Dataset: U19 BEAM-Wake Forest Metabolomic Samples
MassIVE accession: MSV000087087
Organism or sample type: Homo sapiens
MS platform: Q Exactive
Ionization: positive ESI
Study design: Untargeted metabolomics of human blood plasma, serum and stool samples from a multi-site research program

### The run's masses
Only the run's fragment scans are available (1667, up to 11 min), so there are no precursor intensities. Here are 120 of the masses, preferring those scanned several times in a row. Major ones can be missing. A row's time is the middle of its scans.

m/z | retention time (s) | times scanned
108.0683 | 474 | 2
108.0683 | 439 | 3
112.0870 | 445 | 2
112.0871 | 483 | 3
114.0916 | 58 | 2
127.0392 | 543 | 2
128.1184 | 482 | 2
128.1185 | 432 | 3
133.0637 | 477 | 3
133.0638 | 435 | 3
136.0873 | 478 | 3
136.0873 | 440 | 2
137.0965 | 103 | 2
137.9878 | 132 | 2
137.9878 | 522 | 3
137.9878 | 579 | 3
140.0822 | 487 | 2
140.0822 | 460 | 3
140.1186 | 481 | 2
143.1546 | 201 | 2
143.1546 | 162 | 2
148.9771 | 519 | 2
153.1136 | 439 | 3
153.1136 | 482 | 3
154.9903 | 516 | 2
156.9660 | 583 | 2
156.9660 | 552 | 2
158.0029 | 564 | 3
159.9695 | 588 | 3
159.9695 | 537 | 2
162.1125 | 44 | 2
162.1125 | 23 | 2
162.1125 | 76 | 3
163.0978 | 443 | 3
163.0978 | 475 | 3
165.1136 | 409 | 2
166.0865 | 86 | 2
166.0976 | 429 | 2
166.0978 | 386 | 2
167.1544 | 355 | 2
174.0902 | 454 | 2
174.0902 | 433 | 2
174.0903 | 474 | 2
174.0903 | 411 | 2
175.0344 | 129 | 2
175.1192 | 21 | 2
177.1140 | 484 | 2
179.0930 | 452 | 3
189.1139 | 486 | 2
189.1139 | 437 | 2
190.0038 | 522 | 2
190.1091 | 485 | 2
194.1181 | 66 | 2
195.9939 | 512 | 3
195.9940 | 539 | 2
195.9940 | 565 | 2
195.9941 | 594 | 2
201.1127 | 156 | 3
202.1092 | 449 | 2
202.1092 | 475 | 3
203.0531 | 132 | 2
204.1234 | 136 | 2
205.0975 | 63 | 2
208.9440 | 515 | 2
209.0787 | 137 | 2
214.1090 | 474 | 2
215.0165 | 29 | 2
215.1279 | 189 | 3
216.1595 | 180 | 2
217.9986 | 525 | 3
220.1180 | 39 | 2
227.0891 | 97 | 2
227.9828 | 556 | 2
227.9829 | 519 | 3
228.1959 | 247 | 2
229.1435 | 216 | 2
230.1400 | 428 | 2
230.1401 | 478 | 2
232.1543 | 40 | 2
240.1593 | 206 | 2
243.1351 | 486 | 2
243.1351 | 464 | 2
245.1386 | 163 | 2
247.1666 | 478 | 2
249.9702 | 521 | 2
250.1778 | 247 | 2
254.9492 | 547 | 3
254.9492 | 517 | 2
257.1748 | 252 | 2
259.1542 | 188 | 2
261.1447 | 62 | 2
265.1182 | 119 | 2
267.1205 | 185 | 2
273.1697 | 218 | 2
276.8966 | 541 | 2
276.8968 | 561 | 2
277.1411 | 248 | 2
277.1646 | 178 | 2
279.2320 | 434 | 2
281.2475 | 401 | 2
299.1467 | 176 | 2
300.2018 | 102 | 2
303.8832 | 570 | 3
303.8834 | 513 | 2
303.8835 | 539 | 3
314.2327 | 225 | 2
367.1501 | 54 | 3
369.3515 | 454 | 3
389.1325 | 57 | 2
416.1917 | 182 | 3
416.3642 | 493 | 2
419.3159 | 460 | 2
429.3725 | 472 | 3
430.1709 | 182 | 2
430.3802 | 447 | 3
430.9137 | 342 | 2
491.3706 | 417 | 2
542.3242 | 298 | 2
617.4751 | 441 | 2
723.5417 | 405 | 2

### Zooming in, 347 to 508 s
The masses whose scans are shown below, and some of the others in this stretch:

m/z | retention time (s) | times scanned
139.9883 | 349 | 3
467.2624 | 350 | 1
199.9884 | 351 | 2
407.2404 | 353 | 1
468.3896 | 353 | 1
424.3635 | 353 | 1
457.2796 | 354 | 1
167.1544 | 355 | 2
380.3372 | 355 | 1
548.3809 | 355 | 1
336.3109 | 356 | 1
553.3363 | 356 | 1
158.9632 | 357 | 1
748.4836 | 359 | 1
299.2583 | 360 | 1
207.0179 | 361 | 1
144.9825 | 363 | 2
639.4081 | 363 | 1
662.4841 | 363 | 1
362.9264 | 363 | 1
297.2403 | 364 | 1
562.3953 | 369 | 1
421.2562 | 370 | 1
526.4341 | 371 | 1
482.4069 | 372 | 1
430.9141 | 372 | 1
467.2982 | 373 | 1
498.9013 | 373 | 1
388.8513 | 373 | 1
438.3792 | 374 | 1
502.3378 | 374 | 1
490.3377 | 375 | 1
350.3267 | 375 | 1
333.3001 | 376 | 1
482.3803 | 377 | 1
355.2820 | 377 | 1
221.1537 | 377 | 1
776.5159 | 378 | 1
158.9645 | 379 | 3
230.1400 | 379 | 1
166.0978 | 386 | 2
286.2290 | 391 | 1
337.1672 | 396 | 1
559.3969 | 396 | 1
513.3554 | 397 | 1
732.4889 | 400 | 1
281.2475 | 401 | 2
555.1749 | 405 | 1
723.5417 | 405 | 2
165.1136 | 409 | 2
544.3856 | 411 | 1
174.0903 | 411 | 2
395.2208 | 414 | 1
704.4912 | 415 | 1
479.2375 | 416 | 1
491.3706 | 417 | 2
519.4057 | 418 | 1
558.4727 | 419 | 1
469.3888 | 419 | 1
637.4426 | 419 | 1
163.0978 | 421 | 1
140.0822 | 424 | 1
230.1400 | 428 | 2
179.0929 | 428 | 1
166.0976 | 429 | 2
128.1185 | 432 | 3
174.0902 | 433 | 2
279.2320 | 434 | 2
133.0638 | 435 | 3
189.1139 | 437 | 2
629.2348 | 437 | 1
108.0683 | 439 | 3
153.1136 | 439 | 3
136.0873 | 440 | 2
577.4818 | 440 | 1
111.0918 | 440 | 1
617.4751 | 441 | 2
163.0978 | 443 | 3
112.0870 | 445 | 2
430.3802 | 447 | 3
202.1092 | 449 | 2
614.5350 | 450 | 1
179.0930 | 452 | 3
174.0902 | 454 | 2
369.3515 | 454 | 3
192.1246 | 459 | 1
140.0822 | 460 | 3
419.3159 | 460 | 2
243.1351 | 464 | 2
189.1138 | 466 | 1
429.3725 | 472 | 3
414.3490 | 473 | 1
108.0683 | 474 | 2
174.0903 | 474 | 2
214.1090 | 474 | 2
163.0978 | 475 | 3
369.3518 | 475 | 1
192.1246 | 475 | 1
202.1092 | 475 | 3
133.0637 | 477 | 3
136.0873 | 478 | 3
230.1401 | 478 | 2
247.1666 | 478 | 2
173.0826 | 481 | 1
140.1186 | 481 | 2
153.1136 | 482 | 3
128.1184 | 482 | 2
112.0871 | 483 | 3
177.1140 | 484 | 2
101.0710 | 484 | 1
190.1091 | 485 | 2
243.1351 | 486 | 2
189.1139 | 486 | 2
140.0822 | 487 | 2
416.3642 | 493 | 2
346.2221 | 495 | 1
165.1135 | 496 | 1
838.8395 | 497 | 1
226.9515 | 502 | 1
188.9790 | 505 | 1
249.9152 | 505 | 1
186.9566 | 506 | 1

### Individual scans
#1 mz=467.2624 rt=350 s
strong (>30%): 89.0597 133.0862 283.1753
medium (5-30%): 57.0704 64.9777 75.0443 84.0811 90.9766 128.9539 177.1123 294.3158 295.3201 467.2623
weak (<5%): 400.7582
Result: By mass alone: 133.0862 C6H13O3+, 89.0597 C4H9O2+, 84.0811 C5H10N+, 75.0443 C3H7O2+, 57.0704 C4H9+.

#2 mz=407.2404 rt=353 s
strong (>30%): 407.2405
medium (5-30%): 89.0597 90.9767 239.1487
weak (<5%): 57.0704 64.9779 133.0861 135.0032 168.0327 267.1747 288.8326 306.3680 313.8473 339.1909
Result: Ion formula probably C21H36NaO6+. This ion alone may not settle the call.

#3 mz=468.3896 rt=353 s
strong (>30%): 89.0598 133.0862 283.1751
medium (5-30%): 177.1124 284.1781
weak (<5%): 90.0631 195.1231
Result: C24H54NO7+; most likely C24H50O7 as [M+NH4]+. No structure assigned. Likely class: Organooxygen compounds.
Possible structures for C24H50O7 [M+NH4]+ (probability): Hexaethylene glycol monododecyl ether, CCCCCCCCCCCCOCCOCCOCCOCCOCCOCCO, p=0.15; CCCCCCCCCCC(C)OCCOCCOCCOCCOCCOCCO (in silico), p=0.05; CCCCCCCC(CCCC)OCCOCCOCCOCCOCCOCCO, p=0.04; none of these, p=0.76
Peak assignments: 195.1231 C8H19O5+; 283.1751 C12H27O7+ (C12H27N lost)

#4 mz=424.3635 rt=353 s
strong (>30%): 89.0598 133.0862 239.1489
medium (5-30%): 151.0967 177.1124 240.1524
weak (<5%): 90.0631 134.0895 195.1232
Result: Likely Laureth-5, CCCCCCCCCCCCOCCOCCOCCOCCOCCO or a close isomer (C22H46O6, [M+NH4]+). Likely class: Organooxygen compounds.
Possible structures for C22H46O6 [M+NH4]+ (probability): Laureth-5, CCCCCCCCCCCCOCCOCCOCCOCCOCCO, p=0.49; CCCCCCCCCCC(C)OCCOCCOCCOCCOCCO, p=0.17; CCCCCCCCCC(CC)OCCOCCOCCOCCOCCO, p=0.09; CCCCCCCC(CCCC)OCCOCCOCCOCCOCCO, p=0.04; none of these, p=0.21
Peak assignments: 151.0967 C6H15O4+; 195.1232 C8H19O5+; 239.1489 C10H23O6+ (C12H27N lost)

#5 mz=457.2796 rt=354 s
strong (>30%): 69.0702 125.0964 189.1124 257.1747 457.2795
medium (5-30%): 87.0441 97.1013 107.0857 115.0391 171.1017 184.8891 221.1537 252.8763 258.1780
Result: Ion formula probably C24H41O8+.
Possible structures for C24H40O8 [M+H]+ (probability): CC1(C)COC(=O)CCCCCCCC(=O)OCC(C)(C)COC(=O)CCCC(=O)OC1 (in silico), p=0.10; none of these, p=0.90
Peak assignments: 69.0702 C5H9+; 87.0441 C4H7O2+; 97.1013 C7H13+; 107.0857 C8H11+; 115.0391 C5H7O3+; 125.0964 C8H13O+; 171.1017 C9H15O3+; 189.1124 C9H17O4+; 221.1537 C14H21O2+; 257.1747 C14H25O4+; 457.2795 C24H41O8+ precursor

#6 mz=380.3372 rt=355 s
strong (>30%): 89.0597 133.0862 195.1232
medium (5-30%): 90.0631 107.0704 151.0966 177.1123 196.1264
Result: [M+NH4]+ of C20H42O5; a weak lead is 3,6,9,12-Tetraoxatetracosan-1-ol, CCCCCCCCCCCCOCCOCCOCCOCCO or something close to it. Likely class: Organooxygen compounds.
Peak assignments: 107.0704 C4H11O3+; 151.0966 C6H15O4+; 195.1232 C8H19O5+ (C12H27N lost)

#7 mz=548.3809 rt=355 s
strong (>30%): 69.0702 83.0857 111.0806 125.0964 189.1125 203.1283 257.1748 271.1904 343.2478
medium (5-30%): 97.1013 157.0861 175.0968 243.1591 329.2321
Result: C28H54NO9+; most likely C28H50O9 as [M+NH4]+. No structure assigned.
Peak assignments: 69.0702 C5H9+; 83.0857 C6H11+; 97.1013 C7H13+; 111.0806 C7H11O+; 125.0964 C8H13O+; 157.0861 C8H13O3+; 175.0968 C8H15O4+; 189.1125 C9H17O4+; 203.1283 C10H19O4+; 243.1591 C13H23O4+; 257.1748 C14H25O4+; 271.1904 C15H27O4+; 329.2321 C18H33O5+; 343.2478 C19H35O5+

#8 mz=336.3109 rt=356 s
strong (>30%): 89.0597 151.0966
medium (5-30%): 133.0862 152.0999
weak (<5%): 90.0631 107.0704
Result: Likely Triethylene Glycol Monododecyl Ether, CCCCCCCCCCCCOCCOCCOCCO or a close isomer (C18H38O4, [M+NH4]+). Likely class: Organooxygen compounds.
Peak assignments: 107.0704 C4H11O3+; 151.0966 C6H15O4+ (C12H27N lost)

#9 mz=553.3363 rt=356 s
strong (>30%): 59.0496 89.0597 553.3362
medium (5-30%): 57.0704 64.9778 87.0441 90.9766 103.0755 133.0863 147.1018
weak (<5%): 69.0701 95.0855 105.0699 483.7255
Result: Elutes with scan 7, and the two masses fit one molecule, C28H50O9, as [M+NH4]+ there and [M+Na]+ here. So this ion is probably C28H50NaO9+.
Peak assignments: 57.0704 C4H9+; 59.0496 C3H7O+; 69.0701 C5H9+; 87.0441 C4H7O2+; 89.0597 C4H9O2+; 95.0855 C7H11+; 103.0755 C5H11O2+; 105.0699 C8H9+; 133.0863 C6H13O3+; 147.1018 C7H15O3+; 553.3362 C28H50NaO9+ precursor

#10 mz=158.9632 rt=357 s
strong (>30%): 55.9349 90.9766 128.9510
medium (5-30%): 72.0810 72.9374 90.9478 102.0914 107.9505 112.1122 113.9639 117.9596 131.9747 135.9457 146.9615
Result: Likely salt cluster ion.

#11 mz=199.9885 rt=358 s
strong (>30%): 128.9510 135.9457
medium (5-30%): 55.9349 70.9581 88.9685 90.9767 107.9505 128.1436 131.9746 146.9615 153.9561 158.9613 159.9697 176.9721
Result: Likely inorganic or metal-containing ion.

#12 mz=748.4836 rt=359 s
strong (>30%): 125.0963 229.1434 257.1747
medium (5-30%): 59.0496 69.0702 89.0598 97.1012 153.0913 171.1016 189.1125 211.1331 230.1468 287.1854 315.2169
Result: Tentative formulas, best first: C38H70NO13+, score 0.64. If C38H70NO13+: fragment formulas: 315.2169 C17H31O5+, 287.1854 C15H27O5+, 257.1747 C14H25O4+, 229.1434 C12H21O4+, 211.1331 C12H19O3+, 189.1125 C9H17O4+, 171.1016 C9H15O3+, 153.0913 C9H13O2+, 125.0963 C8H13O+, 97.1012 C7H13+, 89.0598 C4H9O2+, 69.0702 C5H9+, 59.0496 C3H7O+.

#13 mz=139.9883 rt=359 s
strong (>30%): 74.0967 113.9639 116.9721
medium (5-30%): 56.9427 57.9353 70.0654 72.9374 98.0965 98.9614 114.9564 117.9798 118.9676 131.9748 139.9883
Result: Likely inorganic or metal-containing ion.

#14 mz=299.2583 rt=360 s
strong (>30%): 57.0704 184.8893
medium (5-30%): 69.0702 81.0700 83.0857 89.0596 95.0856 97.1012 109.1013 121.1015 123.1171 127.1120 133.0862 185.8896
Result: Composition C18H35O3+; not identified further.
Peak assignments: 57.0704 C4H9+; 69.0702 C5H9+; 81.0700 C6H9+; 83.0857 C6H11+; 95.0856 C7H11+; 97.1012 C7H13+; 109.1013 C8H13+ (C10H22O3 lost); 121.1015 C9H13+; 123.1171 C9H15+ (C9H20O3 lost); 127.1120 C8H15O+ (C10H20O2 lost)

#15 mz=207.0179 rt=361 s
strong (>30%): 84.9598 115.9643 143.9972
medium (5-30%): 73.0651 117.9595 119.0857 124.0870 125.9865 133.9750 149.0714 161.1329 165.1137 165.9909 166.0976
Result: Likely inorganic or metal-containing ion.

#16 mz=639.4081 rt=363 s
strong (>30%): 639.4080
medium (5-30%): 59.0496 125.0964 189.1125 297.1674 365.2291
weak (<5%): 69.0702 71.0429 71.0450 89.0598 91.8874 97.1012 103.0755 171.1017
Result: C33H60NaO10+; most likely C33H60O10 as [M+Na]+. No structure assigned. This ion alone may not settle the call.
Peak assignments: 59.0496 C3H7O+; 69.0702 C5H9+; 89.0598 C4H9O2+; 97.1012 C7H13+; 103.0755 C5H11O2+; 125.0964 C8H13O+; 171.1017 C9H15O3+; 189.1125 C9H17O4+; 297.1674 C14H26NaO5+; 639.4080 C33H60NaO10+ precursor

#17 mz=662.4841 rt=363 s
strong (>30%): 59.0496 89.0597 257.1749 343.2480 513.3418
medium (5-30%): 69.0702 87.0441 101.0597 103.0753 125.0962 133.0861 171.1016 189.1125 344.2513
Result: Tentative formulas, best first: C35H68NO10+, score 0.79. If C35H68NO10+: fragment formulas: 343.2480 C19H35O5+, 257.1749 C14H25O4+, 189.1125 C9H17O4+, 171.1016 C9H15O3+, 125.0962 C8H13O+, 103.0753 C5H11O2+, 101.0597 C5H9O2+, 87.0441 C4H7O2+, 69.0702 C5H9+, 59.0496 C3H7O+.

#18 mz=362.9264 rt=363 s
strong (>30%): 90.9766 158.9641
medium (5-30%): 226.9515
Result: Likely salt cluster ion.

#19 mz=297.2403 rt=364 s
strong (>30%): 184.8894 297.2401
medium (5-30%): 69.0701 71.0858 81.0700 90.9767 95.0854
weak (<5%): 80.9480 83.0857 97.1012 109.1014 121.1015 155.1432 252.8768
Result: Composition C16H34NaO3+; not identified further. This ion alone may not settle the call.

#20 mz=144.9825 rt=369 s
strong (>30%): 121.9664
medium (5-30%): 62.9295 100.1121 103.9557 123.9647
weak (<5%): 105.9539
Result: Likely inorganic or metal-containing ion.

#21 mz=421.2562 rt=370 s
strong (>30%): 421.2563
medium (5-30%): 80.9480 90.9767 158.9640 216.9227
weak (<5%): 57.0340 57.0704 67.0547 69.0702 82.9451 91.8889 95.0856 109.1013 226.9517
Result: Composition C22H38NaO6+; not identified further. This ion alone may not settle the call.

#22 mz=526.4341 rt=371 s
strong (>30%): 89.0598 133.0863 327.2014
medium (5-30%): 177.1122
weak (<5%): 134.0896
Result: By mass alone: 133.0863 C6H13O3+, 89.0598 C4H9O2+.

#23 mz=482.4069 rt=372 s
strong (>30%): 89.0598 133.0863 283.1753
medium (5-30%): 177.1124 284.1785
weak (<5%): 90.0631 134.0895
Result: C25H56NO7+; most likely C25H52O7 as [M+NH4]+. No structure assigned. Likely class: Organooxygen compounds.
Possible structures for C25H52O7 [M+NH4]+ (probability): CCCCCCCCCCCCCOCCOCCOCCOCCOCCOCCO, p=0.27; CCCCCCCCCCCC(C)OCCOCCOCCOCCOCCOCCO (in silico), p=0.08; none of these, p=0.65
Peak assignments: 283.1753 C12H27O7+ (C13H29N lost)

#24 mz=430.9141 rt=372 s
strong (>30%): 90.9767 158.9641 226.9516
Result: Likely salt cluster ion.

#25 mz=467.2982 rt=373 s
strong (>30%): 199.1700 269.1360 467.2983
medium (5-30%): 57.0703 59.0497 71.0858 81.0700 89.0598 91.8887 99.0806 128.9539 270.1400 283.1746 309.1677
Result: Ion formula probably C24H44NaO7+.
Peak assignments: 57.0703 C4H9+; 59.0497 C3H7O+; 71.0858 C5H11+; 81.0700 C6H9+; 99.0806 C6H11O+; 199.1700 C12H23O2+; 269.1360 C12H22NaO5+ (C12H22O2 lost); 283.1746 C12H27O7+ (C12H17Na lost); 309.1677 C15H26NaO5+ (C9H18O2 lost); 467.2983 C24H44NaO7+ precursor

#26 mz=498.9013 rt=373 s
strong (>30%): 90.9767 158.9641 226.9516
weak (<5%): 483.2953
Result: Likely salt cluster ion.

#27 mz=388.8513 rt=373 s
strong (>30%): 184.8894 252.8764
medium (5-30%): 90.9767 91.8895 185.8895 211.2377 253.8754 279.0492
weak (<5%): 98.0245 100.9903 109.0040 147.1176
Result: Likely inorganic or metal-containing ion.

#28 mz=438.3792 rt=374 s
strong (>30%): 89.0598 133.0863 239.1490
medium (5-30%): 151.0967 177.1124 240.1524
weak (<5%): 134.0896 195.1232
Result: C23H52NO6+; most likely C23H48O6 as [M+NH4]+. No structure assigned. Likely class: Organooxygen compounds.
Possible structures for C23H48O6 [M+NH4]+ (probability): 2-[2-[2-[2-(2-tridecoxyethoxy)ethoxy]ethoxy]ethoxy]ethanol, CCCCCCCCCCCCCOCCOCCOCCOCCOCCO, p=0.20; CCCCCCCCCCCC(C)OCCOCCOCCOCCOCCO (in silico), p=0.11; none of these, p=0.69
Peak assignments: 151.0967 C6H15O4+; 195.1232 C8H19O5+; 239.1490 C10H23O6+ (C13H29N lost)

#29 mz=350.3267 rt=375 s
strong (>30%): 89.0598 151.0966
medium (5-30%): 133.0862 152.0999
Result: [M+NH4]+ of C19H40O4; a weak lead is 2-[2-(2-tridecoxyethoxy)ethoxy]ethanol, CCCCCCCCCCCCCOCCOCCOCCO or something close to it. Likely class: Organooxygen compounds.
Peak assignments: 151.0966 C6H15O4+ (C13H29N lost)

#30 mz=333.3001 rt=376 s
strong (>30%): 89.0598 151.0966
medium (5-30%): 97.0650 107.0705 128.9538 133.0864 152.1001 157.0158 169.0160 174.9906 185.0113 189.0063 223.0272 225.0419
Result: Appears at about the same time as scan 29, and together they fit one molecule, C19H40O4, as [M+NH4]+ there and [M+H]+ here. [M+H]+ of C19H40O4; a weak lead is 2-[2-(2-tridecoxyethoxy)ethoxy]ethanol, CCCCCCCCCCCCCOCCOCCOCCO or something close to it. Likely class: Organooxygen compounds.
Peak assignments: 97.0650 C6H9O+; 107.0705 C4H11O3+; 151.0966 C6H15O4+ (C13H26 lost)

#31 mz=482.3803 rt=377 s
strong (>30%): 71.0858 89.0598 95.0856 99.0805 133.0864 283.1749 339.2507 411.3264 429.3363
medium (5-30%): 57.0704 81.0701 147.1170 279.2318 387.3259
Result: By mass alone: 147.1170 C11H15+, 133.0864 C6H13O3+, 99.0805 C6H11O+, 95.0856 C7H11+, 89.0598 C4H9O2+, 81.0701 C6H9+, 71.0858 C5H11+, 57.0704 C4H9+.

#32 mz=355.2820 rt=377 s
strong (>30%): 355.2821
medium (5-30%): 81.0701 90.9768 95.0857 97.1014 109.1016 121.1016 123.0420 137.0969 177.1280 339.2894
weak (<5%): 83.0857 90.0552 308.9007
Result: Appears at about the same time as scan 29, and together they fit one molecule, C19H40O4, as [M+NH4]+ there and [M+Na]+ here. That would make the ion C19H40NaO4+.

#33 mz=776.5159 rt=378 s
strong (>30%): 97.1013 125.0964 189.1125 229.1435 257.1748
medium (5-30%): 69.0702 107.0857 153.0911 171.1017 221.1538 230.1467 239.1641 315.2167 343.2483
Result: C40H74NO13+; most likely C40H70O13 as [M+NH4]+. No structure assigned.
Peak assignments: 69.0702 C5H9+; 97.1013 C7H13+; 107.0857 C8H11+; 125.0964 C8H13O+; 153.0911 C9H13O2+; 171.1017 C9H15O3+; 189.1125 C9H17O4+; 221.1538 C14H21O2+; 229.1435 C12H21O4+; 239.1641 C14H23O3+; 257.1748 C14H25O4+; 315.2167 C17H31O5+; 343.2483 C19H35O5+

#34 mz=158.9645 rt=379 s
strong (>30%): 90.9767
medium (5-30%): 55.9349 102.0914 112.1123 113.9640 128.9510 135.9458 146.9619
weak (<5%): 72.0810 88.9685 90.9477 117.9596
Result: Likely salt cluster ion.

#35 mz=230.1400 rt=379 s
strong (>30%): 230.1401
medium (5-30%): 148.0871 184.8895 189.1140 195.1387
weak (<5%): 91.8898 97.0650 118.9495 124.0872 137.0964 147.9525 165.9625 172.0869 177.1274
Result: Ion formula probably C12H16N5+. This scan alone may not settle the call.

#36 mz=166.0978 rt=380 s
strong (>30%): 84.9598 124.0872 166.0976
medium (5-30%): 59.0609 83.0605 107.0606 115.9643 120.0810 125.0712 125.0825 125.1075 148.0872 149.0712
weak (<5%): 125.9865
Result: C8H12N3O+; most likely C8H11N3O as [M+H]+. No structure assigned.
Possible structures for C8H11N3O [M+H]+ (probability): N-(2,4-diaminophenyl)acetamide, CC(=O)Nc1ccc(N)cc1N, p=0.08; CC(=O)Nc1cnc(C)nc1C (in silico), p=0.05; N-(2,5-dimethylpyrimidin-4-yl)acetamide, CC(=O)Nc1nc(C)ncc1C (in silico), p=0.03; none of these, p=0.84
Peak assignments: 59.0609 C2H7N2+ (C6H5NO lost); 83.0605 C4H7N2+ (C4H5NO lost); 107.0606 C6H7N2+ (C2H5NO lost); 124.0872 C6H10N3+ (C2H2O lost); 125.0712 C6H9N2O+ (C2H3N lost); 148.0872 C8H10N3+ (H2O lost); 149.0712 C8H9N2O+ (NH3 lost); 166.0976 C8H12N3O+ precursor

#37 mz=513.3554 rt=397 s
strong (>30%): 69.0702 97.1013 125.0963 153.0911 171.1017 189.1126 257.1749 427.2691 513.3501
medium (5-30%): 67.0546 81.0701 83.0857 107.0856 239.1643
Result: Tentative formulas, best first: C25H54O8P+, score 0.62; C30H50NaO5+, score 0.37. If right, neutral C25H53O8P, [M+H]+. If C25H54O8P+: fragments: 257.1749 C14H25O4+, 239.1643 C14H23O3+, 189.1126 C9H17O4+, 171.1017 C9H15O3+, 153.0911 C9H13O2+, 125.0963 C8H13O+, 107.0856 C8H11+, 97.1013 C7H13+, 83.0857 C6H11+, 81.0701 C6H9+, 69.0702 C5H9+, 67.0546 C5H7+.

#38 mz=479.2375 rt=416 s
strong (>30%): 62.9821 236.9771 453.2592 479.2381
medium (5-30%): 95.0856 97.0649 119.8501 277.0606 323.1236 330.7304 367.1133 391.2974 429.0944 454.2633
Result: By mass alone: 97.0649 C6H9O+, 95.0856 C7H11+.

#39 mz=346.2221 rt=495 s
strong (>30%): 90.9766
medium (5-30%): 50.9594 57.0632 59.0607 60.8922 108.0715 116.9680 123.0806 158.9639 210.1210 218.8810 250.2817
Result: By mass alone: 123.0806 C8H11O+, 59.0607 C2H7N2+.

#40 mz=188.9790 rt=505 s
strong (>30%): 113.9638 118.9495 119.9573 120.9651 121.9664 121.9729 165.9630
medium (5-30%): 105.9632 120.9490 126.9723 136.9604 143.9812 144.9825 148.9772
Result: Likely inorganic or metal-containing ion.

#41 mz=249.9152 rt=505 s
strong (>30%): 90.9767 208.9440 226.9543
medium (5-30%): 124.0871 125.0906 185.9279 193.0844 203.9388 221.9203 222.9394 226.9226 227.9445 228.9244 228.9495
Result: Likely inorganic or metal-containing ion.

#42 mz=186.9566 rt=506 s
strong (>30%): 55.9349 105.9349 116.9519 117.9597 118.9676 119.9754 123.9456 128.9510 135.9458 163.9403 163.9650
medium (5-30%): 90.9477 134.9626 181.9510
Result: Likely inorganic or metal-containing ion.

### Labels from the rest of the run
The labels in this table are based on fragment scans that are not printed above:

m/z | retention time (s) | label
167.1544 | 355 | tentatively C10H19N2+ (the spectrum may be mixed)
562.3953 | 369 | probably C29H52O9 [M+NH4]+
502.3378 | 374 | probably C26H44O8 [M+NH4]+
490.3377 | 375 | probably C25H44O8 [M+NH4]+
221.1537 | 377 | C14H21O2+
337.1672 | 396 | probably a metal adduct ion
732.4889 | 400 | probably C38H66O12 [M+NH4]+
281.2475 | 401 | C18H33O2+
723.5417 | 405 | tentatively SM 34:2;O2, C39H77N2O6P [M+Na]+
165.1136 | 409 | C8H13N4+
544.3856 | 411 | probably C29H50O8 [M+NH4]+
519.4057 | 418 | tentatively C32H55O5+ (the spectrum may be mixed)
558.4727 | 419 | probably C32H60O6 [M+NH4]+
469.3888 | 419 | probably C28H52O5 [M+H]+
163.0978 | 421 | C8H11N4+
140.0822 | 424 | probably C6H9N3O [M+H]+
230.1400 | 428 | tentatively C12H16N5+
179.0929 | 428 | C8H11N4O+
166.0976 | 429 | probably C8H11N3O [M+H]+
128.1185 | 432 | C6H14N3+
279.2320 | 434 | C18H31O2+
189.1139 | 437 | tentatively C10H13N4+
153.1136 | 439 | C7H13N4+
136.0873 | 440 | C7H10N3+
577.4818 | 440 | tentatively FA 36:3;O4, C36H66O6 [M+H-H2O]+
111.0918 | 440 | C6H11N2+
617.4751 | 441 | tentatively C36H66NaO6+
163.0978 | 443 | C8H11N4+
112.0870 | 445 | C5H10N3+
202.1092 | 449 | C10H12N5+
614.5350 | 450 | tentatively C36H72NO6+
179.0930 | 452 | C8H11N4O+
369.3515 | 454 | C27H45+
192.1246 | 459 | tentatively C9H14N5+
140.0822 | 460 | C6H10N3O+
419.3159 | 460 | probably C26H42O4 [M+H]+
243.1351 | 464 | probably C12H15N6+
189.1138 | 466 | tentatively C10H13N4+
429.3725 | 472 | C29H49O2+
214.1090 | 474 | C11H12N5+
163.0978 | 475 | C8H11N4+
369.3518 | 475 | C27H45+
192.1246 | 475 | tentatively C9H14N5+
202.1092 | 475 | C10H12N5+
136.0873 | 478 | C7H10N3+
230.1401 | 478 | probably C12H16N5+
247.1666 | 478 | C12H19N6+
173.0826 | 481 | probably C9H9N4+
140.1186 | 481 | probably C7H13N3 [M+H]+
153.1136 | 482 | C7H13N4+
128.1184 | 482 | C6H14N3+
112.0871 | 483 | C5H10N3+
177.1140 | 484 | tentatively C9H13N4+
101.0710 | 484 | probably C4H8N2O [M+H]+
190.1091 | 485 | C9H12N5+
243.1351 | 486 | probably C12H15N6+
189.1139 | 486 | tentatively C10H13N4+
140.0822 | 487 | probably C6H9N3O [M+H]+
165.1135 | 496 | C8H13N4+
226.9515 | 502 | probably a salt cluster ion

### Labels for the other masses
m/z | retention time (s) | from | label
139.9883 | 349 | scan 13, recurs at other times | probably an inorganic or metal-containing ion (perhaps background, or a peak's tail)
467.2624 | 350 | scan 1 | unknown
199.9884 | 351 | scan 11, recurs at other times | probably an inorganic or metal-containing ion (perhaps background, or a peak's tail)
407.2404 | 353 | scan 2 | tentatively C21H36NaO6+
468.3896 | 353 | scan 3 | probably C24H50O7 [M+NH4]+, in a PEG-type series, so probably a contaminant
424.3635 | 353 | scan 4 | likely Laureth-5 or an isomer, C22H46O6 [M+NH4]+, usually a lab contaminant
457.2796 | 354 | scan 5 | tentatively C24H41O8+
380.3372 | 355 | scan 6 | tentatively 3,6,9,12-Tetraoxatetracosan-1-ol or an isomer, C20H42O5 [M+NH4]+, usually a lab contaminant
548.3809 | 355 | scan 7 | probably C28H50O9 [M+NH4]+
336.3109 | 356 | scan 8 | likely Triethylene Glycol Monododecyl Ether or an isomer, C18H38O4 [M+NH4]+, usually a lab contaminant
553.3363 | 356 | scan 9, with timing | probably [M+Na]+ of the molecule that gives 548.3809 (C28H50O9)
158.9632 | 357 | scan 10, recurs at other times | probably a salt cluster ion (perhaps background, or a peak's tail)
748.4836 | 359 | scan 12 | unknown
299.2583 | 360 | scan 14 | C18H35O3+
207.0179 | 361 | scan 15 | probably an inorganic or metal-containing ion
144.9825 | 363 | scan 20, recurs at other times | probably an inorganic or metal-containing ion (perhaps background, or a peak's tail)
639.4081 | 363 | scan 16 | probably C33H60O10 [M+Na]+
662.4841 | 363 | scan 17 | unknown
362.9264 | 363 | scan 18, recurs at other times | probably a salt cluster ion (perhaps background, or a peak's tail)
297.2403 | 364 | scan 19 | probably C16H34NaO3+
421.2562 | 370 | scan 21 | probably C22H38NaO6+
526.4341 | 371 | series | probably a PEG-type polymer or detergent, in a series with steps of C2H4O
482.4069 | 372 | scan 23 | probably C25H52O7 [M+NH4]+, in a PEG-type series, so probably a contaminant
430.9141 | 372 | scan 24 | probably a salt cluster ion
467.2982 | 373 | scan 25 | tentatively C24H44NaO7+
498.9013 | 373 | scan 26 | probably a salt cluster ion
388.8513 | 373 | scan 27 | probably an inorganic or metal-containing ion
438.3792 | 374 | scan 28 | probably C23H48O6 [M+NH4]+, in a PEG-type series, so probably a contaminant
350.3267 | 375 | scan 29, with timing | probably [M+NH4]+ of the molecule that gives 333.3001 (tentatively 2-[2-(2-tridecoxyethoxy)ethoxy]ethanol or an isomer), usually a lab contaminant
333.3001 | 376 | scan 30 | tentatively 2-[2-(2-tridecoxyethoxy)ethoxy]ethanol or an isomer, C19H40O4 [M+H]+, usually a lab contaminant
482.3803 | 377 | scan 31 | unknown
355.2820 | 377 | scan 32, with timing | probably [M+Na]+ of the molecule that gives 333.3001 (tentatively 2-[2-(2-tridecoxyethoxy)ethoxy]ethanol or an isomer), usually a lab contaminant
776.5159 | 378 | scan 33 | probably C40H70O13 [M+NH4]+
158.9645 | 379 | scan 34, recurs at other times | probably a salt cluster ion (perhaps background, or a peak's tail)
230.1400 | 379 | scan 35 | tentatively C12H16N5+
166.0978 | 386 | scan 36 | probably C8H11N3O [M+H]+
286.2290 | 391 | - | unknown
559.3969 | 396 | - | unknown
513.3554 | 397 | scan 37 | unknown
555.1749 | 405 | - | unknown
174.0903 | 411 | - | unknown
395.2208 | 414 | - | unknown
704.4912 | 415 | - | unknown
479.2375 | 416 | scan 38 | unknown
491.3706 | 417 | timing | probably [M+Na]+ of the molecule that gives 469.3888 (C28H52O5)
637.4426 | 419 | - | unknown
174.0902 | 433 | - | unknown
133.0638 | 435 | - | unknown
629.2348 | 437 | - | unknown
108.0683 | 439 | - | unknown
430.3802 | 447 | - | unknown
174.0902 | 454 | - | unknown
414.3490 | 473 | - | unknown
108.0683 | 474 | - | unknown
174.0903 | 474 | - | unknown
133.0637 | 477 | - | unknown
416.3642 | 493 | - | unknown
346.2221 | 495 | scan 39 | unknown
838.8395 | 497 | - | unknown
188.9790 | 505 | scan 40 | probably an inorganic or metal-containing ion
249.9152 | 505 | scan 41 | probably an inorganic or metal-containing ion
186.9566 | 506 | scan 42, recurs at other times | probably an inorganic or metal-containing ion (perhaps background, or a peak's tail)

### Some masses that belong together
- At 355 s, 2 masses probably come from one molecule, C28H50O9: 548.3809 [M+NH4]+ and 553.3363 [M+Na]+.
- At 376 s, 3 masses probably come from one molecule, tentatively 2-[2-(2-tridecoxyethoxy)ethoxy]ethanol or an isomer (C19H40O4), usually a lab contaminant: 333.3001 [M+H]+, 355.2820 [M+Na]+ and 350.3267 [M+NH4]+.
- At 419 s, 2 masses probably come from one molecule, C28H52O5: 469.3888 [M+H]+ and 491.3706 [M+Na]+.